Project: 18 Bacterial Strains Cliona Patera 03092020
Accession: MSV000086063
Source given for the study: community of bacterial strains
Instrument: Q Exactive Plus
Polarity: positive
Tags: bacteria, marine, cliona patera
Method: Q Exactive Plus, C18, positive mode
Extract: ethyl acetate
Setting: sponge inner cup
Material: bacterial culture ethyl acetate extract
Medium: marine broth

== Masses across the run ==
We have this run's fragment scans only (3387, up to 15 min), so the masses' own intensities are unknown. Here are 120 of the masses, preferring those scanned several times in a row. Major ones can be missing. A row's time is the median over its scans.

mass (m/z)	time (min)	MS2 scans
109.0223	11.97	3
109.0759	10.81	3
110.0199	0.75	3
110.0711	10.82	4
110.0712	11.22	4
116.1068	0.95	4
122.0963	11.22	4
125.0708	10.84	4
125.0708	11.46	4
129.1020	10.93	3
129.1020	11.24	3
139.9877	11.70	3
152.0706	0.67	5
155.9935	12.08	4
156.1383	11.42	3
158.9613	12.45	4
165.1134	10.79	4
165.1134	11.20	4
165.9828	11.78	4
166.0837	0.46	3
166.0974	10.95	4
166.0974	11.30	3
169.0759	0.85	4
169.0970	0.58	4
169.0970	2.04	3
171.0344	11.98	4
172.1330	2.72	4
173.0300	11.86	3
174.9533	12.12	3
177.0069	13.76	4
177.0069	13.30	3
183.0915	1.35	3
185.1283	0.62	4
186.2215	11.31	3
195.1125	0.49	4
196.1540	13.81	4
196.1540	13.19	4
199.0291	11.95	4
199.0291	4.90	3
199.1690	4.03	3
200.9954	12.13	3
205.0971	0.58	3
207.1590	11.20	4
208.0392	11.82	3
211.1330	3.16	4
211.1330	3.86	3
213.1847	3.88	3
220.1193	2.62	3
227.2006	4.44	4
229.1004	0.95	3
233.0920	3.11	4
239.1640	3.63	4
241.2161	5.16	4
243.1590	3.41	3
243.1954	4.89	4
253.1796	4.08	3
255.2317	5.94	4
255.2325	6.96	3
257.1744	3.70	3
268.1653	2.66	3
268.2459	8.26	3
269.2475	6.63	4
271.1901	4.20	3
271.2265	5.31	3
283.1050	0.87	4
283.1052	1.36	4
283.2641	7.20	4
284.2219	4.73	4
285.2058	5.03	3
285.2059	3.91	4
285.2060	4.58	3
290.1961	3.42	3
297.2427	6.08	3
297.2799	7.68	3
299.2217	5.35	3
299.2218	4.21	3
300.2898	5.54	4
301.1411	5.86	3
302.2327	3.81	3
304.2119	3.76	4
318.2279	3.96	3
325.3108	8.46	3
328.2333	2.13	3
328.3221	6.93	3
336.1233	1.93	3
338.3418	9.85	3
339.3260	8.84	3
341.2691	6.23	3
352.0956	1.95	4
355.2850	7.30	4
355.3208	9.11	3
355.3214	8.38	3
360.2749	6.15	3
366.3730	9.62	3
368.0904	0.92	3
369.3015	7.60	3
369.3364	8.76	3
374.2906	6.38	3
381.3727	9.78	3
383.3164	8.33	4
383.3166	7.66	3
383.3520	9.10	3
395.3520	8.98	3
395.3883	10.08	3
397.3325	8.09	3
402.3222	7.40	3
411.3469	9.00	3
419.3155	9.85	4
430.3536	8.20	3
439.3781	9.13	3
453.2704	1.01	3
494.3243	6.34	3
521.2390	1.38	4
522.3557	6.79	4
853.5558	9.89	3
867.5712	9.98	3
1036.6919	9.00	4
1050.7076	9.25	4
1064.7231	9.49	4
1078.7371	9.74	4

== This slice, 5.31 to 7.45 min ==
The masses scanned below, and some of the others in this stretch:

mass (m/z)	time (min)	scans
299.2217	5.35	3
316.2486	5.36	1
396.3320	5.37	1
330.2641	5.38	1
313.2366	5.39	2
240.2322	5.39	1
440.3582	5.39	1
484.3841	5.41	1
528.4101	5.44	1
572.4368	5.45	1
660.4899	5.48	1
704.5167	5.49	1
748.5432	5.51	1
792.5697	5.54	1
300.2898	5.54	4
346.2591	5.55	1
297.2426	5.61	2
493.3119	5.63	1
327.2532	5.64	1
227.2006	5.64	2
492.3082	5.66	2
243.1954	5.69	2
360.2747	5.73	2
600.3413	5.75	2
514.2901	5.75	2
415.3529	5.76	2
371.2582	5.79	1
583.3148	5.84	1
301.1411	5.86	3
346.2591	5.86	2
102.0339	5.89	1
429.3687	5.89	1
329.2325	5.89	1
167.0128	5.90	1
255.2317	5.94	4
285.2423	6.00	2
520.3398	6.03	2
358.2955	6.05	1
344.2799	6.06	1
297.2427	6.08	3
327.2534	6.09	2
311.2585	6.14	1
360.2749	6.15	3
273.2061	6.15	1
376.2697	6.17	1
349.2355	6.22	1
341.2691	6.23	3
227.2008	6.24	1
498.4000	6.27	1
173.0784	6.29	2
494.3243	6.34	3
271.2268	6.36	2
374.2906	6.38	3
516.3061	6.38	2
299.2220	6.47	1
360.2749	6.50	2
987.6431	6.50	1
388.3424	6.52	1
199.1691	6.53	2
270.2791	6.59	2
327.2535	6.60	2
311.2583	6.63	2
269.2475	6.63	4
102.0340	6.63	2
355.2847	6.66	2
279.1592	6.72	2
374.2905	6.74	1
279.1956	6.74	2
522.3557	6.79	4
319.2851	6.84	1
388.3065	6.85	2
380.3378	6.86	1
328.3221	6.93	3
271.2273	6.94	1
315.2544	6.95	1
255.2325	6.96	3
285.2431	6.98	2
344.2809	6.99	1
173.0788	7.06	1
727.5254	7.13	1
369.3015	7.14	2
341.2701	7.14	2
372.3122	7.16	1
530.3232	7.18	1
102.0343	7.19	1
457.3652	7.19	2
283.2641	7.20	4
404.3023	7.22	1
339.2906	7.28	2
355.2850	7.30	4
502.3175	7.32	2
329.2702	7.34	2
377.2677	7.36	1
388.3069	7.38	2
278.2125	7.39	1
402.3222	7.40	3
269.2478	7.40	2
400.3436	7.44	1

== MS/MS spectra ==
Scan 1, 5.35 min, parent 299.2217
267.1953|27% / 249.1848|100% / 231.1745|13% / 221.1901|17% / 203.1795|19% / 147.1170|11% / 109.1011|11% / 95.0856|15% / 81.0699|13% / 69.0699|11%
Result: Precursor loses CH4O to 267.1953. A weak lead: FA 16:2;O2 methyl ester, C17H30O4, [M+H]+. (p = 0.55)

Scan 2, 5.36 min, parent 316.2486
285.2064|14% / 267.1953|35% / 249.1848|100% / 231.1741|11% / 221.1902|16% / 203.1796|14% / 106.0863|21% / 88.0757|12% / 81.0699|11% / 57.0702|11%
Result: Elutes with scan 1, and together they fit one molecule, C17H30O4, as [M+H]+ there and [M+NH4]+ here. So this ion is probably C17H34NO4+.

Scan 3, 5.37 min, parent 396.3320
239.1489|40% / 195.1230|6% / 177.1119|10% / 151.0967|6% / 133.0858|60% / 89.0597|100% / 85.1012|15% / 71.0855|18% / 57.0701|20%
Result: Tentatively 2-[2-[2-[2-(2-decoxyethoxy)ethoxy]ethoxy]ethoxy]ethanol, CCCCCCCCCCOCCOCCOCCOCCOCCO or a related isomer (C20H42O6, [M+NH4]+). (p = 0.52) Class: Organooxygen compounds.

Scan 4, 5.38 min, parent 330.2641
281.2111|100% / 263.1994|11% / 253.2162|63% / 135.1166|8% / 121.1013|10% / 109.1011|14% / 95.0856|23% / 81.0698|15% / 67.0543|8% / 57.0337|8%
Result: Likely formula C18H32O4 ([M+NH4]+, ion C18H36NO4+). (p = 0.97)

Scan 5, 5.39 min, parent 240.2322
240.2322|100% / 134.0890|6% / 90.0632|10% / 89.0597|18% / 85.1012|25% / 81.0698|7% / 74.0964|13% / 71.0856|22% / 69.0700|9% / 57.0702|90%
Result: The ion is C15H30NO+. (p = 0.98)

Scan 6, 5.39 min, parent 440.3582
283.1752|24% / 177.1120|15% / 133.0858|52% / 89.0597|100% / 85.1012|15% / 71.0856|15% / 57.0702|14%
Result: Tentatively CCCCCCCCCCOCCOCCOCCOCCOCCOCCO or a related isomer (C22H46O7, [M+NH4]+). (p = 0.64) Class: Organooxygen compounds.

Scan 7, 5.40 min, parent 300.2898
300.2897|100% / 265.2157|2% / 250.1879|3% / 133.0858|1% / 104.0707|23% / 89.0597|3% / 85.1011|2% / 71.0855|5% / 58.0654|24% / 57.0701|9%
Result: The ion is C18H38NO2+. (p = 1.00).
Candidates, with the chance of each: laurcetium, CCCCCCCCCCCC[N+](C)(C)CC(=O)OCC as [M]+, p=6%; carboxymethyl-dimethyl-tetradecylazanium, CCCCCCCCCCCCCC[N+](C)(C)CC(=O)O as [M+H]+, p=4%; other, p=90%

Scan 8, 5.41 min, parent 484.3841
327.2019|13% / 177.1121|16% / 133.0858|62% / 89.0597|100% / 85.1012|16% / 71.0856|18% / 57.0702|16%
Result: Tentatively CCCCCCCCCCOCCOCCOCCOCCOCCOCCOCCO or a related isomer (C24H50O8, [M+NH4]+). (p = 0.67) Class: Organooxygen compounds.

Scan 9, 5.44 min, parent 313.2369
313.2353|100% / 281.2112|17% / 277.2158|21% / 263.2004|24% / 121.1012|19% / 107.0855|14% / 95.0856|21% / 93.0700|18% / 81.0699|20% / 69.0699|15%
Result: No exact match. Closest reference: Acaranoic acid, CCCCCCCCCCC1CC(C(=O)O)C(C)C(=O)O1 ([M+CH3OH+H]+ 331.2479), shifted by -18.0106 (-H2O). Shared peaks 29, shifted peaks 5. Ion formula C18H33O4+. The scaffold is a hypothesis.

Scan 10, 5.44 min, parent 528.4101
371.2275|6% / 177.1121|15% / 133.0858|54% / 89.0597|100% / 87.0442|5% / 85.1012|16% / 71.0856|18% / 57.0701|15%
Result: [M+NH4]+ of C26H54O9; probably CCCCCCCCCCOCCOCCOCCOCCOCCOCCOCCOCCO or a near isomer. (p = 0.71) Class: Organooxygen compounds.

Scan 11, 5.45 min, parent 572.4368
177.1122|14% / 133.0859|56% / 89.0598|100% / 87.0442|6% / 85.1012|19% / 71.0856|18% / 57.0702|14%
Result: Tentatively CCCCCCCCCCOCCOCCOCCOCCOCCOCCOCCOCCOCCO or a related isomer (C28H58O10, [M+NH4]+). (p = 0.54) Class: Organooxygen compounds.

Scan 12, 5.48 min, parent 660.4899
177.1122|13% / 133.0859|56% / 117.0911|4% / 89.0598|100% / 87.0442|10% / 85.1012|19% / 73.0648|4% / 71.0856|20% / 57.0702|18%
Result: Tentatively CCCCCCCCCCOCCOCCOCCOCCOCCOCCOCCOCCOCCOCCOCCO or a related isomer (C32H66O12, [M+NH4]+). (p = 0.61) Class: Organooxygen compounds.

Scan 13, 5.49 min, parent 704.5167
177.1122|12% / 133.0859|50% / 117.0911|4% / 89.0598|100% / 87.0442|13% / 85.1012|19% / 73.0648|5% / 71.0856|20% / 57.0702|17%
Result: Tentatively CCCCCCCCCCOCCOCCOCCOCCOCCOCCOCCOCCOCCOCCOCCOCCO or a related isomer (C34H70O13, [M+NH4]+). (p = 0.58) Class: Organooxygen compounds.

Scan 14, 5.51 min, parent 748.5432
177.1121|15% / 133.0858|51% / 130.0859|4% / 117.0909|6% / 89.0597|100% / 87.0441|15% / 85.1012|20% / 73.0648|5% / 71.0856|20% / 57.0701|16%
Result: Tentatively CCCCCCCCCCOCCOCCOCCOCCOCCOCCOCCOCCOCCOCCOCCOCCOCCO or a related isomer (C36H74O14, [M+NH4]+). (p = 0.61) Class: Organooxygen compounds.

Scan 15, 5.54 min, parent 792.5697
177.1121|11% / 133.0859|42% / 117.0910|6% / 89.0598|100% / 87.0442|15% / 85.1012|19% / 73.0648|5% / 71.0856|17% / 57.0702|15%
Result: [M+NH4]+ of C38H78O15; probably CCCCCCCCCCOCCOCCOCCOCCOCCOCCOCCOCCOCCOCCOCCOCCOCCOCCO or a near isomer. (p = 0.71) Class: Organooxygen compounds.

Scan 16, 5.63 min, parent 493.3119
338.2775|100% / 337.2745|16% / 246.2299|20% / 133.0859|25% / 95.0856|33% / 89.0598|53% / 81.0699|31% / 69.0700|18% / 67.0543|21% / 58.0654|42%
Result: Ion formula probably C24H47NO7P+. (p = 0.80) Class: Glycerophospholipids. What was isolated is the M+1 isotope of that ion.

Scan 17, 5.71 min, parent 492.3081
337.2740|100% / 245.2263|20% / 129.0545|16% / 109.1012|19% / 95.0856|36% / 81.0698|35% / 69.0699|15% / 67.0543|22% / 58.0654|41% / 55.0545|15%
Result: Likely formula C24H46NO7P ([M+H]+, ion C24H47NO7P+). (p = 0.82). Class: Glycerophospholipids.
Candidates for C24H46NO7P [M+H]+, with the chance of each: CCCCCC=CCC=CCCCCCCCC(=O)OC(CO)COP(=O)(O)OCCNC (in silico), p=9%; CCCCCC=CCC=CCCCCCCCC(=O)OCC(O)COP(=O)(O)OCCNC (in silico), p=6%; other, p=85%

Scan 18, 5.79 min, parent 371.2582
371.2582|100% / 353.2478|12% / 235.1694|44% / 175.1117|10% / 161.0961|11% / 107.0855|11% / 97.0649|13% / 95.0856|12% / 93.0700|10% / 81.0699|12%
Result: Precursor loses H2O to 353.2478. [M+H]+ of C24H34O3; best candidate, uncertain: 3-oxochola-4,6-dien-24-oate, CC(CCC(=O)O)C1CCC2C3C=CC4=CC(=O)CCC4(C)C3CCC12C. (p = 0.60). Class: Steroids and steroid derivatives.
Candidates for C24H34O3 [M+H]+, with the chance of each: 3-oxochola-4,6-dien-24-oate, CC(CCC(=O)O)C1CCC2C3C=CC4=CC(=O)CCC4(C)C3CCC12C, p=60%; CC(CCC(=O)O)C1CCC2C3C=CC4=CCCC(=O)C4(C)C3CCC12C, p=5%; CC(CC(=O)O)C1CCC2C3C=CC4=CC(=O)CC(C)C4(C)C3CCC12C, p=5%; other, p=30%

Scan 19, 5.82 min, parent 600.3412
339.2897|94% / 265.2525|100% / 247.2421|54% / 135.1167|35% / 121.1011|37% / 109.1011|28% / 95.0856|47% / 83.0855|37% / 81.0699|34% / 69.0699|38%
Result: A weak lead: SQMG 18:1, C27H50O11S, [M+NH4]+. (p = 0.57)

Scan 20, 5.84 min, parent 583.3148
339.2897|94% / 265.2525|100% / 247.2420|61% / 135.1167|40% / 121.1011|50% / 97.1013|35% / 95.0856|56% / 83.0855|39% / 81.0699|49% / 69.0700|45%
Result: A weak lead: SQMG 18:1, C27H50O11S, [M+H]+. (p = 0.56)

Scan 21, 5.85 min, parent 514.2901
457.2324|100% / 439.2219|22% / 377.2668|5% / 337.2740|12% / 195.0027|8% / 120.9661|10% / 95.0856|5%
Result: Likely formula C24H46NO7P ([M+Na]+, ion C24H46NNaO7P+). (p = 0.89). Class: Glycerophospholipids.
Candidates for C24H46NO7P [M+Na]+, with the chance of each: CCCCCC=CCC=CCCCCCCCC(=O)OCC(O)COP(=O)(O)OCCNC (in silico), p=19%; CCCCCC=CCC=CCCCCCCCC(=O)OC(CO)COP(=O)(O)OCCNC (in silico), p=3%; other, p=78%

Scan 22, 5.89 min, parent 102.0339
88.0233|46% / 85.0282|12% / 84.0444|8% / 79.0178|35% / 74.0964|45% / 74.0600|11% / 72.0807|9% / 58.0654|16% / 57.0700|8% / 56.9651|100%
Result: No annotation.

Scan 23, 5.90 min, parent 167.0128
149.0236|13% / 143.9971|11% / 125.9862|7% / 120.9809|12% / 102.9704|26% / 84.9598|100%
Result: Likely inorganic or metal-containing ion. (p = 0.80)

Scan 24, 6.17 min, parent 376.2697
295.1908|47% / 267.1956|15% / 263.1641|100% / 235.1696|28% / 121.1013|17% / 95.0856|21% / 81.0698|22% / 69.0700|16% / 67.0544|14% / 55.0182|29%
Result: Ion formula probably C19H38NO6+. (p = 0.79)

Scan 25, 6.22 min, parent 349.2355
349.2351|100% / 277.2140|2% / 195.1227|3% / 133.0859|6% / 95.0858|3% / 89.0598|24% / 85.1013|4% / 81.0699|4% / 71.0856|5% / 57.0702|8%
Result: Likely formula C19H34O4 ([M+Na]+, ion C19H34NaO4+). (p = 0.74)

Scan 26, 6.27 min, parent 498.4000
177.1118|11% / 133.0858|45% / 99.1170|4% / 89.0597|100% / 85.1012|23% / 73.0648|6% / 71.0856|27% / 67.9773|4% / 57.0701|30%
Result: Tentatively CCCCCCCCCCCOCCOCCOCCOCCOCCOCCOCCO or a related isomer (C25H52O8, [M+NH4]+). (p = 0.52) Class: Organooxygen compounds.

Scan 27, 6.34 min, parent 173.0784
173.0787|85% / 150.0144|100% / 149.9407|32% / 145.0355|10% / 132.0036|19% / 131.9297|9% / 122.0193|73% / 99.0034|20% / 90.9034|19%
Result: Ion formula probably C6H14NaO4+. The call may need more than this one scan. Some main peaks are unassigned, so the spectrum may be mixed.

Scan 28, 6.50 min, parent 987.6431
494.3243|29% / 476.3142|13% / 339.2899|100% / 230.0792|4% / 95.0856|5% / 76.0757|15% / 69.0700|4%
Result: A weak lead: LPE 19:1, C24H48NO7P, [2M+H]+. Another ion of the same compound would help confirm this. (p = 0.61)

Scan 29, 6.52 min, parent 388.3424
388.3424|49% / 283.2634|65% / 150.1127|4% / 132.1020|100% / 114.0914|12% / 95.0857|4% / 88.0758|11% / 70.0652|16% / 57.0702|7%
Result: Tentatively 2-[bis(2-hydroxyethyl)amino]ethyl hexadecanoate, CCCCCCCCCCCCCCCC(=O)OCCN(CCO)CCO or a related isomer (C22H45NO4, [M+H]+). (p = 0.50). Class: Fatty Acyls.
Candidates for C22H45NO4 [M+H]+, with the chance of each: 2-[bis(2-hydroxyethyl)amino]ethyl hexadecanoate, CCCCCCCCCCCCCCCC(=O)OCCN(CCO)CCO, p=43%; other, p=57%

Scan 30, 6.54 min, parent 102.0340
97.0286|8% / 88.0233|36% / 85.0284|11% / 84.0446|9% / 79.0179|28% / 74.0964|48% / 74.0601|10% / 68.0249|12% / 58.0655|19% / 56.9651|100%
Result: Unassigned.

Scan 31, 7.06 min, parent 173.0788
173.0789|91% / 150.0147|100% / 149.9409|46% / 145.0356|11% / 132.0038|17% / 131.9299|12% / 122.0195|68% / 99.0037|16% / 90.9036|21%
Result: Ion formula probably C6H14NaO4+. The call may need more than this one scan. Some main peaks are unassigned, so the spectrum may be mixed.

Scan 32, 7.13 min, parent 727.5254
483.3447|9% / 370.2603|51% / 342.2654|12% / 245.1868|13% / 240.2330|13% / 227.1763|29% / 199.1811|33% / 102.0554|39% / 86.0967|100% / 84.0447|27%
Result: Tentatively Gageopeptide D, CCC(C)CC(C)CCCCCC(O)CC(=O)NC(CC(C)C)C(=O)NC(CCC(=O)O)C(=O)NC(CC(C)C)C(=O)NC(CC(C)C)C(=O)O or a related isomer (C38H70N4O9, [M+H]+). (p = 0.52) Class: Carboxylic acids and derivatives.

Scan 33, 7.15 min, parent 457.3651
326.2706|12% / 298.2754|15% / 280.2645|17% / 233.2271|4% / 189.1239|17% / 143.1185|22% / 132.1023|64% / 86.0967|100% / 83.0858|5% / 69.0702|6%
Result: Likely formula C25H48N2O5 ([M+H]+, ion C25H49N2O5+). (p = 0.78) Class: Carboxylic acids and derivatives.

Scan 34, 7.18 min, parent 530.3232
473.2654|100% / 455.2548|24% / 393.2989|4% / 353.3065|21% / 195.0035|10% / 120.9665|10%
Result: Likely formula C25H50NO7P ([M+Na]+, ion C25H50NNaO7P+). (p = 0.82). Class: Glycerophospholipids.
Candidates for C25H50NO7P [M+Na]+, with the chance of each: CCCCCCCCCC=CCCCCCCCC(=O)OCC(O)COP(=O)(O)OCCNC (in silico), p=15%; CCCCCCC1CC1CCCCCCCCCC(=O)OCC(O)COP(=O)(O)OCCNC (in silico), p=4%; other, p=81%

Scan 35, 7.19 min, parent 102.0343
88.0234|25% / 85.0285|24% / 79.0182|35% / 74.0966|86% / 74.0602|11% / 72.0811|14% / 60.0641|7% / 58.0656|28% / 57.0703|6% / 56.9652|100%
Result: Unknown.

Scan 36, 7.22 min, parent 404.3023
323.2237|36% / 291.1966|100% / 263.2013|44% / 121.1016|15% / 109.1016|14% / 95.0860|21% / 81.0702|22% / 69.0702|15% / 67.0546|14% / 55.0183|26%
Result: Low-mass fragments fit 121.1016 C9H13+, 95.0860 C7H11+, 81.0702 C6H9+, 69.0702 C5H9+, 55.0183 C3H3O+.

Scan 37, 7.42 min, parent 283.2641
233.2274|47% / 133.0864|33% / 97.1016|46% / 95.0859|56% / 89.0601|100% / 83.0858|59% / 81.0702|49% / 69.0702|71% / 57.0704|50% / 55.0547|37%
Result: Likely formula C18H34O2 ([M+H]+, ion C18H35O2+). (p = 0.80)

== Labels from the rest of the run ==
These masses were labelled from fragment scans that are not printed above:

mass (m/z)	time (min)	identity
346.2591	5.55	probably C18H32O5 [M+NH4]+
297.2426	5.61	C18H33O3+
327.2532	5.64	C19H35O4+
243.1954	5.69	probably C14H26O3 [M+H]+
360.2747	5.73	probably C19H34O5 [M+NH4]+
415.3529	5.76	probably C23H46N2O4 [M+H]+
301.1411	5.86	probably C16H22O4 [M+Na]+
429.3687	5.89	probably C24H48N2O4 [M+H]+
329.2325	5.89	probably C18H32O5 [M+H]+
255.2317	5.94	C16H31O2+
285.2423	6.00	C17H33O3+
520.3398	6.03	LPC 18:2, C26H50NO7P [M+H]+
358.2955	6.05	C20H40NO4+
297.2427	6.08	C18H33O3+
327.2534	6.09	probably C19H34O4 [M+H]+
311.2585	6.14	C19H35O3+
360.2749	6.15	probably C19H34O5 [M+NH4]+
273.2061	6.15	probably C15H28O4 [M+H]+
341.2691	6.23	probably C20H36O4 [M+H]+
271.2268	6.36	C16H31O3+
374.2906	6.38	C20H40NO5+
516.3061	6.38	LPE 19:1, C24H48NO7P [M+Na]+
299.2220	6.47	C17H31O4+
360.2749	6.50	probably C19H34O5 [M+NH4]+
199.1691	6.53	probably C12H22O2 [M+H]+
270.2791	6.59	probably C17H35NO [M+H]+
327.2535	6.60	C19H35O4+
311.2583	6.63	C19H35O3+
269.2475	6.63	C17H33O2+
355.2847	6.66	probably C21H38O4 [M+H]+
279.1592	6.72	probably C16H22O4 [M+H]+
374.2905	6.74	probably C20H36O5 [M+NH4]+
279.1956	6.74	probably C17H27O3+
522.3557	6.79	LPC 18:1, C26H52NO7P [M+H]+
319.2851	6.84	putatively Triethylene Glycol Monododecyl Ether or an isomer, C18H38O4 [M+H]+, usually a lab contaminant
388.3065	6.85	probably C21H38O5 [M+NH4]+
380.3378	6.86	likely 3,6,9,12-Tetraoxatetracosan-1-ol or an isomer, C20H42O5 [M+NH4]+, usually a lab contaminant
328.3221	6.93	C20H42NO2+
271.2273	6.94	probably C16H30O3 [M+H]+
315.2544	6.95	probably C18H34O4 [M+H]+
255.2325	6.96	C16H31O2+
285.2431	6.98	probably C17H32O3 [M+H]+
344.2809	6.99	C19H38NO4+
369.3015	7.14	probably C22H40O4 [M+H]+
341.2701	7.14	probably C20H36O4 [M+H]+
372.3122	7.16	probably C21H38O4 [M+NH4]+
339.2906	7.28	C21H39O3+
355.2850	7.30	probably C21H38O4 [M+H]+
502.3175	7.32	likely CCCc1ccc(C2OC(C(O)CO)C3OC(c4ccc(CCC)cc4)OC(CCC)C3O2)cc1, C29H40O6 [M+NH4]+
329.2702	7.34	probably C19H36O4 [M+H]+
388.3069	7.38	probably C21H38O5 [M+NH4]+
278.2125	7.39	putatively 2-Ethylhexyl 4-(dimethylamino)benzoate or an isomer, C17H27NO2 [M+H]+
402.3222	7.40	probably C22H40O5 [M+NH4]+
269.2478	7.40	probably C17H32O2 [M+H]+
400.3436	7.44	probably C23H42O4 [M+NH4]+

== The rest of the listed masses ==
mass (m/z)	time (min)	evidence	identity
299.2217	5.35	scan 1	tentatively FA 16:2;O2 methyl ester, C17H30O4 [M+H]+
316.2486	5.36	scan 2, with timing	probably [M+NH4]+ of the molecule that gives 299.2217 (tentatively FA 16:2;O2 methyl ester)
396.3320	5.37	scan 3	tentatively 2-[2-[2-[2-(2-decoxyethoxy)ethoxy]ethoxy]ethoxy]ethanol or an isomer, C20H42O6 [M+NH4]+, usually a lab contaminant
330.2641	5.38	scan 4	probably C18H32O4 [M+NH4]+
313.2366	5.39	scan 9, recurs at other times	C18H33O4+ (perhaps background, or a peak's tail)
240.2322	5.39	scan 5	C15H30NO+
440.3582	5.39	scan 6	tentatively CCCCCCCCCCOCCOCCOCCOCCOCCOCCO or an isomer, C22H46O7 [M+NH4]+, usually a lab contaminant
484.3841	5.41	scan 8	tentatively CCCCCCCCCCOCCOCCOCCOCCOCCOCCOCCO or an isomer, C24H50O8 [M+NH4]+, usually a lab contaminant
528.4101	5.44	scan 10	likely CCCCCCCCCCOCCOCCOCCOCCOCCOCCOCCOCCO or an isomer, C26H54O9 [M+NH4]+, usually a lab contaminant
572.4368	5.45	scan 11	tentatively CCCCCCCCCCOCCOCCOCCOCCOCCOCCOCCOCCOCCO or an isomer, C28H58O10 [M+NH4]+, usually a lab contaminant
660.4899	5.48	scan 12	tentatively CCCCCCCCCCOCCOCCOCCOCCOCCOCCOCCOCCOCCOCCOCCO or an isomer, C32H66O12 [M+NH4]+, usually a lab contaminant
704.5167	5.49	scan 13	tentatively CCCCCCCCCCOCCOCCOCCOCCOCCOCCOCCOCCOCCOCCOCCOCCO or an isomer, C34H70O13 [M+NH4]+, usually a lab contaminant
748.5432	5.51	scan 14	tentatively CCCCCCCCCCOCCOCCOCCOCCOCCOCCOCCOCCOCCOCCOCCOCCOCCO or an isomer, C36H74O14 [M+NH4]+, usually a lab contaminant
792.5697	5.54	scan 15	likely CCCCCCCCCCOCCOCCOCCOCCOCCOCCOCCOCCOCCOCCOCCOCCOCCOCCO or an isomer, C38H78O15 [M+NH4]+, usually a lab contaminant
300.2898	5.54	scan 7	C18H38NO2+
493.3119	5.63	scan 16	perhaps an isotope peak of C24H47NO7P+
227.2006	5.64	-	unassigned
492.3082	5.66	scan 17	probably C24H46NO7P [M+H]+
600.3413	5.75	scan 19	tentatively SQMG 18:1, C27H50O11S [M+NH4]+
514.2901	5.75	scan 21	probably C24H46NO7P [M+Na]+
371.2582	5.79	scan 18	tentatively 3-oxochola-4,6-dien-24-oate, C24H34O3 [M+H]+
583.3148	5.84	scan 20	tentatively SQMG 18:1, C27H50O11S [M+H]+
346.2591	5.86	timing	probably [M+NH4]+ of the molecule that gives 329.2325 (C18H32O5)
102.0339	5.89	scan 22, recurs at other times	unassigned (perhaps background, or a peak's tail)
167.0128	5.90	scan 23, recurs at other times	probably an inorganic or metal-containing ion (perhaps background, or a peak's tail)
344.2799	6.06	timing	probably [M+NH4]+ of the molecule that gives 327.2534 (C19H34O4)
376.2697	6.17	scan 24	tentatively C19H38NO6+
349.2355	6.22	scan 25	probably C19H34O4 [M+Na]+
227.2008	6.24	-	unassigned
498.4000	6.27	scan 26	tentatively CCCCCCCCCCCOCCOCCOCCOCCOCCOCCOCCO or an isomer, C25H52O8 [M+NH4]+, usually a lab contaminant
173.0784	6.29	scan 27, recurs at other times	tentatively C6H14NaO4+ (the spectrum may be mixed) (perhaps background, or a peak's tail)
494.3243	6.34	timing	probably [M+H]+ of the molecule that gives 516.3061 (LPE 19:1)
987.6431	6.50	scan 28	tentatively LPE 19:1, C24H48NO7P [2M+H]+
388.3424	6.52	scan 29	tentatively 2-[bis(2-hydroxyethyl)amino]ethyl hexadecanoate or an isomer, C22H45NO4 [M+H]+, usually a lab contaminant
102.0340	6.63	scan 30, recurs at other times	unassigned (perhaps background, or a peak's tail)
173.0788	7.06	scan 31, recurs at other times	tentatively C6H14NaO4+ (the spectrum may be mixed) (perhaps background, or a peak's tail)
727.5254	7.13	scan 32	tentatively Gageopeptide D or an isomer, C38H70N4O9 [M+H]+
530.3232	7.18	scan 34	probably C25H50NO7P [M+Na]+
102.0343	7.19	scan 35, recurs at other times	unassigned (perhaps background, or a peak's tail)
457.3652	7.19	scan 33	probably C25H48N2O5 [M+H]+
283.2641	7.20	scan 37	probably C18H34O2 [M+H]+
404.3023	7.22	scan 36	unassigned
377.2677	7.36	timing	probably [M+Na]+ of the molecule that gives 355.2850 (C21H38O4)

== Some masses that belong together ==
- At 5.35 min, 2 masses probably come from one molecule, tentatively FA 16:2;O2 methyl ester (C17H30O4): 299.2217 [M+H]+ and 316.2486 [M+NH4]+.
- At 5.89 min, 2 masses probably come from one molecule, C18H32O5: 329.2325 [M+H]+ and 346.2591 [M+NH4]+.
- At 6.09 min, 2 masses probably come from one molecule, C19H34O4: 327.2534 [M+H]+ and 344.2799 [M+NH4]+.
- At 6.38 min, 2 masses probably come from one molecule, LPE 19:1 (C24H48NO7P): 516.3061 [M+Na]+ and 494.3243 [M+H]+.
- At 7.30 min, 2 masses probably come from one molecule, C21H38O4: 355.2850 [M+H]+ and 377.2677 [M+Na]+.